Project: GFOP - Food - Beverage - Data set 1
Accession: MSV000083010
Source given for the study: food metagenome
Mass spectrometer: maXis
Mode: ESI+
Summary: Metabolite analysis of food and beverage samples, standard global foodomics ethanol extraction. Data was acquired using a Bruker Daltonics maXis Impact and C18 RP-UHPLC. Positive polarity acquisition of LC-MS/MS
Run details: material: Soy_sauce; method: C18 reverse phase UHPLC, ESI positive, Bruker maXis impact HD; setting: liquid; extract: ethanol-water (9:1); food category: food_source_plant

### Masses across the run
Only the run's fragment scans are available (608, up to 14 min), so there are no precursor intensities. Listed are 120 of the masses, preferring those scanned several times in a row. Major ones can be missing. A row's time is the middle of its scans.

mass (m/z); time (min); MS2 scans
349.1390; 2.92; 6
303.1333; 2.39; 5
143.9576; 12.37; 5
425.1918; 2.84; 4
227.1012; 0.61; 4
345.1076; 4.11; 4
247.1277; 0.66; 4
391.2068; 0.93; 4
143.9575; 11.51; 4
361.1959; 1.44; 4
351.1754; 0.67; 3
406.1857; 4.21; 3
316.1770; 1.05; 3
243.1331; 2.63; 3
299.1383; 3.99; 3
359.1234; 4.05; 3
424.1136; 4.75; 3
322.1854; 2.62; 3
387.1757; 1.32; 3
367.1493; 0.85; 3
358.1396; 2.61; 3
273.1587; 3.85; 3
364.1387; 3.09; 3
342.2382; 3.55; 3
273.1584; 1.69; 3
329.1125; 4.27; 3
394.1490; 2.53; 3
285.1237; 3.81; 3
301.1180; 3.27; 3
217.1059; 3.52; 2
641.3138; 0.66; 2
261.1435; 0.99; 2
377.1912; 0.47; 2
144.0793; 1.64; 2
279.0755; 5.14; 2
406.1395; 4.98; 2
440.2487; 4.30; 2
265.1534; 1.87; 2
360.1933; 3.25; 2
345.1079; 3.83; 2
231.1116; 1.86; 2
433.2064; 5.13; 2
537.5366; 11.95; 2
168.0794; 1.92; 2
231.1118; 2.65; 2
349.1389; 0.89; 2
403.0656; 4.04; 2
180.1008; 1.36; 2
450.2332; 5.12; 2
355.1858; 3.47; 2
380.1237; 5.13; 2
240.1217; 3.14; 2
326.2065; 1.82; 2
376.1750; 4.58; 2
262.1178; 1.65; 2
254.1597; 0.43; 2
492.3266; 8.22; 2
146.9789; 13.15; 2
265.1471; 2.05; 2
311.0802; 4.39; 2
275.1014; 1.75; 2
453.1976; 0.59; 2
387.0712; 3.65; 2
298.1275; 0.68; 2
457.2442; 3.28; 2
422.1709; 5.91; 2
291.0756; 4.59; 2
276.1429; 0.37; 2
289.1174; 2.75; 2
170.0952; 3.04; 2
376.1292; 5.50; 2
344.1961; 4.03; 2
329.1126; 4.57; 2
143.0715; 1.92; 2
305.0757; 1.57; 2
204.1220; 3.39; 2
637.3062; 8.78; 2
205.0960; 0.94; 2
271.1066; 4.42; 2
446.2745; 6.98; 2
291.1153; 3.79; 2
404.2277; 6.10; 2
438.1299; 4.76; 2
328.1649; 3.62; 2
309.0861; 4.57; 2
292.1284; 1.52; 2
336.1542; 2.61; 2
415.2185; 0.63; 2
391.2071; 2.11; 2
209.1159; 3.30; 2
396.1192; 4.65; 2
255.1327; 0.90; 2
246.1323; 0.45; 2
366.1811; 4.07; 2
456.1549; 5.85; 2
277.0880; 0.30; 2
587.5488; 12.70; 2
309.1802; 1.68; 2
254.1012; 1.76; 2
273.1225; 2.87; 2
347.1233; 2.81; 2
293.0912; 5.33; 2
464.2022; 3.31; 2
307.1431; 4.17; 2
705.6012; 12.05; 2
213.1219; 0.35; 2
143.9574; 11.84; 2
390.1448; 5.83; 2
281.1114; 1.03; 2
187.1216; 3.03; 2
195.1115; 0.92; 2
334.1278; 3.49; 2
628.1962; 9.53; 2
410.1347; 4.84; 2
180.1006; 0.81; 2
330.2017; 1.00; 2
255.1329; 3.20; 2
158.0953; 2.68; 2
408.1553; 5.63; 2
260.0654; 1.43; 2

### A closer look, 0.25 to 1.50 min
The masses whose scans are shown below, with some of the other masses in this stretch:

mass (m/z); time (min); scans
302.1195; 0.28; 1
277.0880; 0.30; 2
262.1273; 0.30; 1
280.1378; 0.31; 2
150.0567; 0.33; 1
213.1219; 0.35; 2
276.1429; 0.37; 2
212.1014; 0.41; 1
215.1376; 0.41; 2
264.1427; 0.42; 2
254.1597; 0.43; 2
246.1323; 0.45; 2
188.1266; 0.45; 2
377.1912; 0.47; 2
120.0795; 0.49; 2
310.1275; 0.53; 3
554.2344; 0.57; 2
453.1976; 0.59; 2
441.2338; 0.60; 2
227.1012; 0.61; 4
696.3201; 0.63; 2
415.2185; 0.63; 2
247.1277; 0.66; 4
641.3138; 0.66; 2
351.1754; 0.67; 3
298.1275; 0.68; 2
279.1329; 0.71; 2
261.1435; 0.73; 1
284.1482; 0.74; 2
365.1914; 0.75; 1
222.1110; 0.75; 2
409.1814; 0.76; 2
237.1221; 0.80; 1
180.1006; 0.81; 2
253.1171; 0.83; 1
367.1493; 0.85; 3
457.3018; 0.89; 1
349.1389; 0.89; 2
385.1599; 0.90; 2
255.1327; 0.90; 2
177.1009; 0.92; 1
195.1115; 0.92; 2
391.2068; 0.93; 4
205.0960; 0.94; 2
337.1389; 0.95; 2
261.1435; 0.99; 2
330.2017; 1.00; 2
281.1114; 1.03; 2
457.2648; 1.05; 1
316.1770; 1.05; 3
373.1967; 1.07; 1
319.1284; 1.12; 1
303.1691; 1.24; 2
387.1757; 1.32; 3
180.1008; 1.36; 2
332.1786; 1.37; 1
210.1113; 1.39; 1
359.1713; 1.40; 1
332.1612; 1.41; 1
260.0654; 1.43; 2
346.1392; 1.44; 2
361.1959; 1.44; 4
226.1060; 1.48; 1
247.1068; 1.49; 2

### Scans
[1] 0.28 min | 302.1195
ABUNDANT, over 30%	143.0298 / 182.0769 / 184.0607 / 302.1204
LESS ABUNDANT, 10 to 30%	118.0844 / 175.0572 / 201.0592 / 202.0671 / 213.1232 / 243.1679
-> Likely formula C11H21NO7 ([M+Na]+, ion C11H21NNaO7+). A better scan would help confirm this.
Peak formulas, by exact mass: 118.0844: C5H12NO2+ | 143.0298: C4H8NaO4+ | 175.0572: C5H12NaO5+ | 182.0769: C7H13NNaO3+ | 202.0671: C6H13NNaO5+ | 302.1204: precursor
Candidates for C11H21NO7 [M+Na]+, with the chance of each: CC(C)C(NC(C=O)C(O)C(O)C(O)CO)C(=O)O (0.15) | other (0.85)

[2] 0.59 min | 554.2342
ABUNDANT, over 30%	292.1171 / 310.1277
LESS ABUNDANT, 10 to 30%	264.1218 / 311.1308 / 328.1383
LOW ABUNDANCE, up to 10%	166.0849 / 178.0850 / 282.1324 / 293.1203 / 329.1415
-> Formula candidates: C28H37NNaO9+, score 0.26. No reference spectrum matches.

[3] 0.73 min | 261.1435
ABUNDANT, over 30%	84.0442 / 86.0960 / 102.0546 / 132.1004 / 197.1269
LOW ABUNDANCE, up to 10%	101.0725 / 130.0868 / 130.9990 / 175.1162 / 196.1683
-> Likely formula C11H20N2O5 ([M+H]+, ion C11H21N2O5+).
Peak formulas, by exact mass: 84.0442: C4H6NO+ | 86.0960: C5H12N+ | 102.0546: C4H8NO2+ | 132.1004: C6H14NO2+ | 197.1269: C10H17N2O2+
Candidates for C11H20N2O5 [M+H]+, with the chance of each: Glu-Leu, CC(C)CC(NC(=O)C(N)CCC(=O)O)C(=O)O (0.50) | glutamylisoleucine, CCC(C)C(NC(=O)C(N)CCC(=O)O)C(=O)O (0.04) | other (0.46)

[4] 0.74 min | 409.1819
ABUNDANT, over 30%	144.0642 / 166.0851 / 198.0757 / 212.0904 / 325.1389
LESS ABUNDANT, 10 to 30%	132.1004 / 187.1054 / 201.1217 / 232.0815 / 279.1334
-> Ion formula probably C16H29N2O10+.
Peak formulas, by exact mass: 132.1004: C6H14NO2+ | 144.0642: C6H10NO3+ | 166.0851: C9H12NO2+ | 187.1054: C8H15N2O3+ | 198.0757: C9H12NO4+ | 201.1217: C9H17N2O3+ | 212.0904: C10H14NO4+ | 279.1334: C14H19N2O4+ | 325.1389: C15H21N2O6+
Candidates for C16H28N2O10 [M+H]+, with the chance of each: CC(C)CC(NC(=O)C(CC(=O)O)NCC(=O)C(O)C(O)C(O)CO)C(=O)O (in silico) (0.06) | N-(1-deoxyfructos-1-yl)-isoleucyl-aspartate, CCC(C)C(NCC1(O)OCC(O)C(O)C1O)C(=O)NC(CC(=O)O)C(=O)O (0.04) | other (0.90)

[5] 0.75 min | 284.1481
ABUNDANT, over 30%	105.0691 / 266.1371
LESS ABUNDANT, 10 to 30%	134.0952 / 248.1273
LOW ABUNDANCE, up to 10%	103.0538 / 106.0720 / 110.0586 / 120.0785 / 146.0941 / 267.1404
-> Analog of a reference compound (OCC(O)C(O)C(O)C(CO)NCCc1ccccc1); mass difference -2.0157, -H2. Ion C14H22NO5+, neutral C14H21NO5. Reads as two fewer hydrogens (one more ring or double bond). The scaffold is a hypothesis.
Peak formulas, by exact mass: 103.0538: C8H7+ | 105.0691: C8H9+ | 134.0952: C9H12N+ | 248.1273: C14H18NO3+ | 266.1371: C14H20NO4+

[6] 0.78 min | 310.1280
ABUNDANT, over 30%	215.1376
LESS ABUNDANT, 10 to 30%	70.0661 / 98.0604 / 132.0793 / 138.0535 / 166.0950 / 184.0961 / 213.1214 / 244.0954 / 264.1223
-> Precursor loses CH2O2 to 264.1223. By mass alone: 132.0793 C9H10N+, 98.0604 C5H8NO+. No confident formula. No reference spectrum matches.

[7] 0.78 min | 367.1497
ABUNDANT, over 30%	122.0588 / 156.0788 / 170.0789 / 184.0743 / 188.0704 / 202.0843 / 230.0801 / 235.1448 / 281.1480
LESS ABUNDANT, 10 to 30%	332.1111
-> Precursor loses H2O + NH3 to 332.1111, C3H2O3 to 281.1480. No confident formula. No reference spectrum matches.

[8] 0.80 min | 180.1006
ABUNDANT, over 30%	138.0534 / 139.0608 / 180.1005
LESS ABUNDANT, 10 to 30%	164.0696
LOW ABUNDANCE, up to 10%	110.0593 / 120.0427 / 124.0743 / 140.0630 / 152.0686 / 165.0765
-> Likely formula C10H13NO2 ([M+H]+, ion C10H14NO2+).
Peak formulas, by exact mass: 110.0593: C6H8NO+ | 120.0427: C7H6NO+ | 138.0534: C7H8NO2+ | 139.0608: C7H9NO2+• | 152.0686: C8H10NO2+ | 164.0696: C9H10NO2+ | 165.0765: C9H11NO2+• | 180.1005: precursor

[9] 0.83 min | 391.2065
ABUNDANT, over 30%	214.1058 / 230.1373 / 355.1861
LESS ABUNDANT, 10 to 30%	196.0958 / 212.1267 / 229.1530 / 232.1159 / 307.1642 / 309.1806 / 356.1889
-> Likely formula C17H30N2O8 ([M+H]+, ion C17H31N2O8+). Class: Carboxylic acids and derivatives.
Peak formulas, by exact mass: 196.0958: C10H14NO3+ | 212.1267: C11H18NO3+ | 214.1058: C10H16NO4+ | 229.1530: C11H21N2O3+ | 230.1373: C11H20NO4+ | 232.1159: C10H18NO5+ | 307.1642: C16H23N2O4+ | 309.1806: C16H25N2O4+

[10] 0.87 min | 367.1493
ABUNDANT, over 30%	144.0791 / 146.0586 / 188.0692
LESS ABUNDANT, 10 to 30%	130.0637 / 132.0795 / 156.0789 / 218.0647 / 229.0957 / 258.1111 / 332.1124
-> Neutral formula C17H22N2O7 ([M+H]+); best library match 1-beta-D-Glucopyranosyl-L-tryptophan, SMILES C1(O)C(O)C(O)C(CO)OC1n1cc(CC(N)C(=O)O)c2ccccc21. Stereochemistry is not determined.
Peak formulas, by exact mass: 130.0637: C9H8N+ indolylmethyl (quinolinium) | 132.0795: C9H10N+ | 144.0791: C10H10N+ | 146.0586: C9H8NO+ | 156.0789: C11H10N+ | 188.0692: C11H10NO2+ | 218.0647: C8H12NO6+ | 229.0957: C13H13N2O2+ | 258.1111: C15H16NO3+ | 332.1124: C17H18NO6+

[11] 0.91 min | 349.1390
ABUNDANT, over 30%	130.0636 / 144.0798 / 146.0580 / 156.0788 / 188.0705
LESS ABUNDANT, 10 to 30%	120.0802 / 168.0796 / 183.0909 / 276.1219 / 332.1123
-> Elutes with scan 10, and the two masses fit one molecule, C17H22N2O7, as [M+H]+ there and [M+H-H2O]+ here. The ion is then C17H21N2O6+.
Peak formulas, by exact mass: 120.0802: C8H10N+ | 130.0636: C9H8N+ | 144.0798: C10H10N+ | 146.0580: C9H8NO+ | 156.0788: C11H10N+ | 168.0796: C12H10N+ | 183.0909: C12H11N2+ | 276.1219: C15H18NO4+ | 332.1123: C17H18NO6+

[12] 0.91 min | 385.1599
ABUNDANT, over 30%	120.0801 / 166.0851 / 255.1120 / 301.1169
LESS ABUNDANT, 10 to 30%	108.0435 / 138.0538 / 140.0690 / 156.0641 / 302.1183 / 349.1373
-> Likely formula C17H24N2O8 ([M+H]+, ion C17H25N2O8+).
Peak formulas, by exact mass: 108.0435: C6H6NO+ | 120.0801: C8H10N+ | 138.0538: C7H8NO2+ | 140.0690: C7H10NO2+ | 156.0641: C7H10NO3+ | 166.0851: C9H12NO2+ | 255.1120: C15H15N2O2+ | 301.1169: C16H17N2O4+ | 349.1373: C17H21N2O6+
Candidates for C17H24N2O8 [M+H]+, with the chance of each: O=C(CNCC(=O)C(O)C(O)C(O)CO)NC(Cc1ccccc1)C(=O)O (in silico) (0.12) | O=C(CNC1C(O)OC(CO)C(O)C1O)NC(Cc1ccccc1)C(=O)O (in silico) (0.05) | other (0.83)

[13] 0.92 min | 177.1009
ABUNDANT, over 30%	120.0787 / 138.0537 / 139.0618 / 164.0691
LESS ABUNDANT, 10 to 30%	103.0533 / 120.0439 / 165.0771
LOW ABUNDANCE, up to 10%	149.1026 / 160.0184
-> Ion formula probably C10H13N2O+. This ion alone may not settle the call. Much of the strong signal is not assigned to this ion.

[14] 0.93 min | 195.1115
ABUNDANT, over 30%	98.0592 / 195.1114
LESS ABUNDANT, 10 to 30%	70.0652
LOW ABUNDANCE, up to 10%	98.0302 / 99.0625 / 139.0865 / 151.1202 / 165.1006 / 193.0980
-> Ion formula C10H15N2O2+; adduct and structure open.
Peak formulas, by exact mass: 70.0652: C4H8N+ | 98.0592: C5H8NO+ | 195.1114: precursor

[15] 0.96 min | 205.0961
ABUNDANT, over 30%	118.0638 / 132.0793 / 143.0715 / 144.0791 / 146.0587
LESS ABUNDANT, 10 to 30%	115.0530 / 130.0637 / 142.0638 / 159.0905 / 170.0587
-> Tryptophan, C11H12N2O2, [M+H]+, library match (level 2). SMILES NC(Cc1c[nH]c2ccccc12)C(=O)O Isomers are not excluded.
Peak formulas, by exact mass: 115.0530: C9H7+ | 118.0638: C8H8N+ from *c1c[nH]c2ccccc12 | 130.0637: C9H8N+ indolylmethyl (quinolinium) | 132.0793: C9H10N+ from *Cc1c[nH]c2ccccc12 | 142.0638: C10H8N+ | 143.0715: C10H9N+• | 144.0791: C10H10N+ | 146.0587: C9H8NO+ | 159.0905: C10H11N2+ tryptophan immonium | 170.0587: C11H8NO+

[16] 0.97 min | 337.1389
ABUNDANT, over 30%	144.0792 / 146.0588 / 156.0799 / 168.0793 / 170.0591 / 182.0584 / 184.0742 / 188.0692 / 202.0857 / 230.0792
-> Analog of 1-beta-D-Glucopyranosyl-L-tryptophan (NC(Cc1cn(C2OC(CO)C(O)C(O)C2O)c2ccccc12)C(=O)O); mass difference -30.0106, -CH2O. That gives C16H20N2O6 ([M+H]+). Treat the relationship as a lead only.
Peak formulas, by exact mass: 144.0792: C10H10N+ | 146.0588: C9H8NO+ | 156.0799: C11H10N+ | 168.0793: C12H10N+ | 170.0591: C11H8NO+ | 182.0584: C12H8NO+ | 188.0692: C11H10NO2+ | 202.0857: C12H12NO2+ | 230.0792: C13H12NO3+

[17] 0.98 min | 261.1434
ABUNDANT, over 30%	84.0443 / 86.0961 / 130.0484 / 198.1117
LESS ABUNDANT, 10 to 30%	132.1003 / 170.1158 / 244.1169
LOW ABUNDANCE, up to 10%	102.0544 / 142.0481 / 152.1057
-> [M+H]+, C11H20N2O5, CC(C)CC(NC(=O)CCC(N)C(=O)O)C(=O)O, gamma-Glutamylleucine [level 2] No standard was run, so an isomer is possible.
Peak formulas, by exact mass: 84.0443: C4H6NO+ | 86.0961: C5H12N+ | 130.0484: C5H8NO3+ | 132.1003: C6H14NO2+ | 142.0481: C6H8NO3+ | 152.1057: C9H14NO+ | 170.1158: C9H16NO2+ | 198.1117: C10H16NO3+

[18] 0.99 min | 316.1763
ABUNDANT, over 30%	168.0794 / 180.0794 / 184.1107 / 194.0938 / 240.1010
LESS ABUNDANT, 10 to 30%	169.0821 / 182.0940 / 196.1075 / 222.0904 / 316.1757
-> Probably not a sample metabolite as such: calcium adduct ion, CaC12H31NO4Na+.

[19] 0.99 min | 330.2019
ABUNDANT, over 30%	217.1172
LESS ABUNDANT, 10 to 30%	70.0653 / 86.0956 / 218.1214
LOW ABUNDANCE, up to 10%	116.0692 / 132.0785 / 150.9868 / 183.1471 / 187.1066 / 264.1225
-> [M+H]+ of C15H27N3O5; a weak lead is Ile-Pro-Thr, CCC(C)C(N)C(=O)N1CCCC1C(=O)NC(C(=O)O)C(C)O or something close to it.
Peak formulas, by exact mass: 70.0653: C4H8N+ | 86.0956: C5H12N+ | 116.0692: C5H10NO2+ | 132.0785: C9H10N+ | 183.1471: C10H19N2O+ | 187.1066: C8H15N2O3+ | 217.1172: C9H17N2O4+
Candidates for C15H27N3O5 [M+H]+, with the chance of each: Ile-Pro-Thr, CCC(C)C(N)C(=O)N1CCCC1C(=O)NC(C(=O)O)C(C)O (0.17) | Leu-Pro-Thr, CC(C)CC(N)C(=O)N1CCCC1C(=O)NC(C(=O)O)C(C)O (0.04) | other (0.79)

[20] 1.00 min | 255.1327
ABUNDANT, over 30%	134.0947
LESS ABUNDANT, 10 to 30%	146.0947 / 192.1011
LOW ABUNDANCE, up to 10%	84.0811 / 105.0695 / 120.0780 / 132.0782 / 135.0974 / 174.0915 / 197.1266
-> Likely formula C12H18N2O4 ([M+H]+, ion C12H19N2O4+).
Peak formulas, by exact mass: 84.0811: C5H10N+ | 105.0695: C8H9+ | 134.0947: C9H12N+ | 146.0947: C10H12N+ | 192.1011: C11H14NO2+ | 197.1266: C10H17N2O2+
Candidates for C12H18N2O4 [M+H]+, with the chance of each: NC(CCCCn1cccc1C(=O)CO)C(=O)O (in silico) (0.17) | other (0.83)

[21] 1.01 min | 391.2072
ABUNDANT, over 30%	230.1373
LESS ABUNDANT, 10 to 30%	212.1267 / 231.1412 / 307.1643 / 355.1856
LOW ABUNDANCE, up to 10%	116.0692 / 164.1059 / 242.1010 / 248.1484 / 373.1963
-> Likely formula C17H30N2O8 ([M+H]+, ion C17H31N2O8+).
Peak formulas, by exact mass: 116.0692: C5H10NO2+ | 164.1059: C10H14NO+ | 212.1267: C11H18NO3+ | 230.1373: C11H20NO4+ | 242.1010: C11H16NO5+ | 248.1484: C11H22NO5+ | 307.1643: C16H23N2O4+ | 355.1856: C17H27N2O6+ | 373.1963: C17H29N2O7+
Candidates for C17H30N2O8 [M+H]+, with the chance of each: CC(C)CC(NCC(=O)C(O)C(O)C(O)CO)C(=O)N1CCCC1C(=O)O (in silico) (0.17) | CCC(C)C(NCC(=O)C(O)C(O)C(O)CO)C(=O)N1CCCC1C(=O)O (in silico) (0.03) | other (0.80)

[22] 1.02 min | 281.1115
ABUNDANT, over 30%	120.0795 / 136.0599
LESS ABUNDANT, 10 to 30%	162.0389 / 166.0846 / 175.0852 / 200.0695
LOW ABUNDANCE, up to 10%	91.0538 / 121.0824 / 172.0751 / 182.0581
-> Formula C13H16N2O5, ion [M+H]+. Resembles Asp-Phe (c1ccccc1CC(NC(=O)C(N)CC(=O)O)C(=O)O) but not peak for peak; possibly an isomer.
Peak formulas, by exact mass: 91.0538: C7H7+ | 120.0795: C8H10N+ | 166.0846: C9H12NO2+ | 172.0751: C11H10NO+ | 175.0852: C10H11N2O+ | 182.0581: C12H8NO+ | 200.0695: C12H10NO2+

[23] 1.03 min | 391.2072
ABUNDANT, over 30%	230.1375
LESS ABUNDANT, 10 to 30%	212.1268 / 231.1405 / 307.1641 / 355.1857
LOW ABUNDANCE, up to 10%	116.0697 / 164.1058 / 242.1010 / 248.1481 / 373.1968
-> Likely formula C17H30N2O8 ([M+H]+, ion C17H31N2O8+). Class: Carboxylic acids and derivatives.
Peak formulas, by exact mass: 116.0697: C5H10NO2+ | 164.1058: C10H14NO+ | 212.1268: C11H18NO3+ | 230.1375: C11H20NO4+ | 242.1010: C11H16NO5+ | 248.1481: C11H22NO5+ | 307.1641: C16H23N2O4+ | 355.1857: C17H27N2O6+
Candidates for C17H30N2O8 [M+H]+, with the chance of each: CC(C)CC(NCC(=O)C(O)C(O)C(O)CO)C(=O)N1CCCC1C(=O)O (in silico) (0.17) | CCC(C)C(NCC(=O)C(O)C(O)C(O)CO)C(=O)N1CCCC1C(=O)O (in silico) (0.03) | other (0.80)

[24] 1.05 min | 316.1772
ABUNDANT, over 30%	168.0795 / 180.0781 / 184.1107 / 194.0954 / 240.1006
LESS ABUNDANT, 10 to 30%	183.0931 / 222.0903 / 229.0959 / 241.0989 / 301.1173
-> Probably not a sample metabolite as such: calcium adduct ion, CaC12H31NO4Na+.

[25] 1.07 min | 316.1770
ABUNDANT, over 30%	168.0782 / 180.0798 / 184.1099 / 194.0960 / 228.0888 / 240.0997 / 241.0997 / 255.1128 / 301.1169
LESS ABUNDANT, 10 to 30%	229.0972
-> Probably not a sample metabolite as such: calcium adduct ion, CaC12H31NO4Na+.

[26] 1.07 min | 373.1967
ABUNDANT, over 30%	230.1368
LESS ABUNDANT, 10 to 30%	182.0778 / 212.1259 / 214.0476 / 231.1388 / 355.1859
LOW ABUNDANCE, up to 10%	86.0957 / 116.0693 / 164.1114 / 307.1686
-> Likely formula C17H28N2O7 ([M+H]+, ion C17H29N2O7+). A better scan would help confirm this.
Peak formulas, by exact mass: 86.0957: C5H12N+ | 116.0693: C5H10NO2+ | 212.1259: C11H18NO3+ | 230.1368: C11H20NO4+ | 355.1859: C17H27N2O6+

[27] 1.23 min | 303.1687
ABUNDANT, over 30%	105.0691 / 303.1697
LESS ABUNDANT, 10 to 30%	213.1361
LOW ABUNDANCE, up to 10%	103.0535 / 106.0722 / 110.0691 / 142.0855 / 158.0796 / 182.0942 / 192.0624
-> Ion formula probably C17H23N2O3+.
Peak formulas, by exact mass: 103.0535: C8H7+ | 105.0691: C8H9+ | 142.0855: C7H12NO2+ | 158.0796: C7H12NO3+ | 182.0942: C13H12N+ | 213.1361: C14H17N2+

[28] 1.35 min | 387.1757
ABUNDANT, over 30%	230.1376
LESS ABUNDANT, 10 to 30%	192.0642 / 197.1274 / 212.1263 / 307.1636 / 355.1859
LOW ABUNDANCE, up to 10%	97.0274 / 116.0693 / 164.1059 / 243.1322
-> By mass alone: 116.0693 C5H10NO2+. Formula candidates: C17H27N2O8+, score 0.11. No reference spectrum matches.

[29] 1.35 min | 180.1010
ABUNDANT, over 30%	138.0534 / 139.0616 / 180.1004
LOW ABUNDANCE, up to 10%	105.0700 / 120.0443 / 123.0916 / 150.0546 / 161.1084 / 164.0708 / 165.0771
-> Ion formula C10H14NO2+; adduct and structure open. Possibly formed in the source.
Peak formulas, by exact mass: 105.0700: C8H9+ | 120.0443: C7H6NO+ | 138.0534: C7H8NO2+ | 139.0616: C7H9NO2+• | 150.0546: C8H8NO2+ | 180.1004: precursor

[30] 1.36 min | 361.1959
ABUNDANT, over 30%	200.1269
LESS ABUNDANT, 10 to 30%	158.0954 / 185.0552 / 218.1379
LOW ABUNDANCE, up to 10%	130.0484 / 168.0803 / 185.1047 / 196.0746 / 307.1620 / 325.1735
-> Likely formula C16H28N2O7 ([M+H]+, ion C16H29N2O7+).
Peak formulas, by exact mass: 130.0484: C5H8NO3+ | 158.0954: C11H12N+ | 168.0803: C12H10N+ | 185.0552: C7H9N2O4+ | 185.1047: C12H13N2+ | 196.0746: C13H10NO+ | 200.1269: C10H18NO3+ | 218.1379: C10H20NO4+ | 307.1620: C16H23N2O4+ | 325.1735: C16H25N2O5+

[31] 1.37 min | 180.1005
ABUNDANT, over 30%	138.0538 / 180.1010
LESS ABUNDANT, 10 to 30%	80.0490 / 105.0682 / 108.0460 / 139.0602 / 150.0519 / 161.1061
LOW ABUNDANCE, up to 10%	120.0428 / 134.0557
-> Ion formula probably C10H14NO2+. A better scan would help confirm this.
Peak formulas, by exact mass: 80.0490: C5H6N+ | 105.0682: C8H9+ | 120.0428: C7H6NO+ | 138.0538: C7H8NO2+ | 180.1010: precursor
Candidates for C10H13NO2 [M+H]+, with the chance of each: Methyl l-phenylalaninate, COC(=O)C(N)Cc1ccccc1 (0.15) | other (0.85)

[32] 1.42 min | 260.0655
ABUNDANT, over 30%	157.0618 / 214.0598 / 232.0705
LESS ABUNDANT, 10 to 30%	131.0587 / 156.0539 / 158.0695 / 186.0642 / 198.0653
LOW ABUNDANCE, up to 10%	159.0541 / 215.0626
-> Likely formula C12H9N3O4 ([M+H]+, ion C12H10N3O4+).
Peak formulas, by exact mass: 131.0587: C8H7N2+ | 156.0539: C9H6N3+ | 157.0618: C9H7N3+• | 158.0695: C9H8N3+ | 159.0541: C9H7N2O+ | 186.0642: C10H8N3O+ | 198.0653: C11H8N3O+ | 214.0598: C11H8N3O2+ | 232.0705: C11H10N3O3+

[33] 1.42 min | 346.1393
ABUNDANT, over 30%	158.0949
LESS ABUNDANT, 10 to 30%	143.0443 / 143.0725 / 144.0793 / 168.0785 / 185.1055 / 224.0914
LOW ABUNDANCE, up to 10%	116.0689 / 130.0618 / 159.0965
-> Likely formula C17H19N3O5 ([M+H]+, ion C17H20N3O5+).
Peak formulas, by exact mass: 116.0689: C5H10NO2+ | 143.0443: C5H7N2O3+ | 143.0725: C10H9N+• | 144.0793: C10H10N+ | 158.0949: C11H12N+ | 168.0785: C12H10N+ | 185.1055: C12H13N2+ | 224.0914: C11H14NO4+
Candidates for C17H19N3O5 [M+H]+, with the chance of each: CC1NC(C(=O)NC(CC(=O)O)C(=O)O)Cc2c1[nH]c1ccccc21 (in silico) (0.22) | other (0.78)

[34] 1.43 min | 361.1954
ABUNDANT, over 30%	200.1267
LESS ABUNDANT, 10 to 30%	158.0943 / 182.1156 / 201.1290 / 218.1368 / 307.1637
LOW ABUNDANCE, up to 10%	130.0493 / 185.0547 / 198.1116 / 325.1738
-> Likely formula C16H28N2O7 ([M+H]+, ion C16H29N2O7+).
Peak formulas, by exact mass: 130.0493: C5H8NO3+ | 158.0943: C11H12N+ | 182.1156: C10H16NO2+ | 185.0547: C7H9N2O4+ | 198.1116: C10H16NO3+ | 200.1267: C10H18NO3+ | 218.1368: C10H20NO4+ | 307.1637: C16H23N2O4+ | 325.1738: C16H25N2O5+

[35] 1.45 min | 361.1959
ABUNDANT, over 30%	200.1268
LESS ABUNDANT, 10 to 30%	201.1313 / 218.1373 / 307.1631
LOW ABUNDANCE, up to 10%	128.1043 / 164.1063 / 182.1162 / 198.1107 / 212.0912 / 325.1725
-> Ion formula C16H29N2O7+; adduct and structure open.
Peak formulas, by exact mass: 164.1063: C10H14NO+ | 182.1162: C10H16NO2+ | 198.1107: C10H16NO3+ | 200.1268: C10H18NO3+ | 212.0912: C10H14NO4+ | 218.1373: C10H20NO4+ | 307.1631: C16H23N2O4+ | 325.1725: C16H25N2O5+

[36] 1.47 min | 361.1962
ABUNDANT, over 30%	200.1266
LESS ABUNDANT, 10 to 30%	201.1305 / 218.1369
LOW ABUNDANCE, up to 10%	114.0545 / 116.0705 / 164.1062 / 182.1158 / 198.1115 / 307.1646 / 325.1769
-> Ion formula C16H29N2O7+; adduct and structure open.
Peak formulas, by exact mass: 164.1062: C10H14NO+ | 182.1158: C10H16NO2+ | 198.1115: C10H16NO3+ | 200.1266: C10H18NO3+ | 218.1369: C10H20NO4+ | 307.1646: C16H23N2O4+

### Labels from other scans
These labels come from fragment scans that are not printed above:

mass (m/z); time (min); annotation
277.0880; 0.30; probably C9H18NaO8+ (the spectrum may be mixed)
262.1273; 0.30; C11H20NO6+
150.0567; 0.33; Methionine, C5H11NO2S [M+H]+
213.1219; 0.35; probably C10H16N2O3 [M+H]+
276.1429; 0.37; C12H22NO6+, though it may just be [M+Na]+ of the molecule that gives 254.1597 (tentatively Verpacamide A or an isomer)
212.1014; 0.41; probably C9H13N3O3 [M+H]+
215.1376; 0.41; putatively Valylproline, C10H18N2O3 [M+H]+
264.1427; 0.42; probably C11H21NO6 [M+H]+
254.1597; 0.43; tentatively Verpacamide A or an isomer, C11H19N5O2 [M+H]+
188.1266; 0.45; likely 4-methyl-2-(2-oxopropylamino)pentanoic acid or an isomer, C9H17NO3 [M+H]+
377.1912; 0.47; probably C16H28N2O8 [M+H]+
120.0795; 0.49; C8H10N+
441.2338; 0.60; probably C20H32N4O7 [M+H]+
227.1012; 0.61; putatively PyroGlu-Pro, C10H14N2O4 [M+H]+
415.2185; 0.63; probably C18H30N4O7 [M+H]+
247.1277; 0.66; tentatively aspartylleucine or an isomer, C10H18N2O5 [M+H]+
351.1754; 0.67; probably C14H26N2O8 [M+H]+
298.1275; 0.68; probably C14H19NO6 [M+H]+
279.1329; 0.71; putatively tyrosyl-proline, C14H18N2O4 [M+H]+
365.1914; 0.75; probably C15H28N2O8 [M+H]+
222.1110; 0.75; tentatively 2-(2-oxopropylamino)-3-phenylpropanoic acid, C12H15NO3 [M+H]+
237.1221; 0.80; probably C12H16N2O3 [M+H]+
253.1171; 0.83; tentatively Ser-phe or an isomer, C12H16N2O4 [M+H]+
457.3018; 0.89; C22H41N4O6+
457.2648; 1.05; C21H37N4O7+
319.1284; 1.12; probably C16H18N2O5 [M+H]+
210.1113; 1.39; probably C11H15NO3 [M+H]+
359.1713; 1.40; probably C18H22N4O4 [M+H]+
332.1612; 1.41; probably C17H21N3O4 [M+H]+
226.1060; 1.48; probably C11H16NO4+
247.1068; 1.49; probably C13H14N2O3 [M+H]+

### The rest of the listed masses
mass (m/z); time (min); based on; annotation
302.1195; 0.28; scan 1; probably C11H21NO7 [M+Na]+
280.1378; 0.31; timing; probably [M+H]+ of the molecule that gives 302.1195 (C11H21NO7)
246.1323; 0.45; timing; probably [M+H-H2O]+ of the molecule that gives 264.1427 (C11H21NO6)
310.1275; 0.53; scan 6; unknown
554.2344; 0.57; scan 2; unknown
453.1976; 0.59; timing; probably [2M+H]+ of the molecule that gives 227.1012 (putatively PyroGlu-Pro)
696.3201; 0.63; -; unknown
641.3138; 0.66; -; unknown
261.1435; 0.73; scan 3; probably C11H20N2O5 [M+H]+
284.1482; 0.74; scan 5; C14H22NO5+
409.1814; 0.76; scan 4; tentatively C16H29N2O10+
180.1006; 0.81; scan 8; probably C10H13NO2 [M+H]+
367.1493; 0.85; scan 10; putatively 1-beta-D-Glucopyranosyl-L-tryptophan, C17H22N2O7 [M+H]+
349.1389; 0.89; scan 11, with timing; probably [M+H-H2O]+ of the molecule that gives 367.1493 (putatively 1-beta-D-Glucopyranosyl-L-tryptophan)
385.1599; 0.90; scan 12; probably C17H24N2O8 [M+H]+
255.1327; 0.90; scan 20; probably C12H18N2O4 [M+H]+
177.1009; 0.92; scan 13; tentatively C10H13N2O+ (the spectrum may be mixed)
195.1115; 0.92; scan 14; C10H15N2O2+
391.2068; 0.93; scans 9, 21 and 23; probably C17H30N2O8 [M+H]+
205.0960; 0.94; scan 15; putatively Tryptophan, C11H12N2O2 [M+H]+
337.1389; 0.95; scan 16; probably C16H20N2O6 [M+H]+
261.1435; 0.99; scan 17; putatively gamma-Glutamylleucine or an isomer, C11H20N2O5 [M+H]+
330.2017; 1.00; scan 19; tentatively Ile-Pro-Thr or an isomer, C15H27N3O5 [M+H]+
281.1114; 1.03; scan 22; tentatively Asp-Phe or an isomer, C13H16N2O5 [M+H]+
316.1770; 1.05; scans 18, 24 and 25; probably a calcium adduct ion
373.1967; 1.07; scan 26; probably C17H28N2O7 [M+H]+
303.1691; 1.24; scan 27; tentatively C17H23N2O3+
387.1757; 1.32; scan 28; unknown
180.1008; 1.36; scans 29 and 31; C10H14NO2+
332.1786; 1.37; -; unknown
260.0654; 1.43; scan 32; probably C12H9N3O4 [M+H]+
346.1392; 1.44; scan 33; probably C17H19N3O5 [M+H]+
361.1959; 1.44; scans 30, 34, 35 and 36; probably C16H28N2O7 [M+H]+

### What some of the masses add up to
- At 0.28 min, 2 masses probably come from one molecule, C11H21NO7: 302.1195 [M+Na]+ and 280.1378 [M+H]+.
- At 0.42 min, 2 masses probably come from one molecule, C11H21NO6: 264.1427 [M+H]+ and 246.1323 [M+H-H2O]+.
- At 0.61 min, 2 masses probably come from one molecule, putatively PyroGlu-Pro (C10H14N2O4): 227.1012 [M+H]+ and 453.1976 [2M+H]+.
- At 0.85 min, 2 masses probably come from one molecule, putatively 1-beta-D-Glucopyranosyl-L-tryptophan (C17H22N2O7): 367.1493 [M+H]+ and 349.1389 [M+H-H2O]+.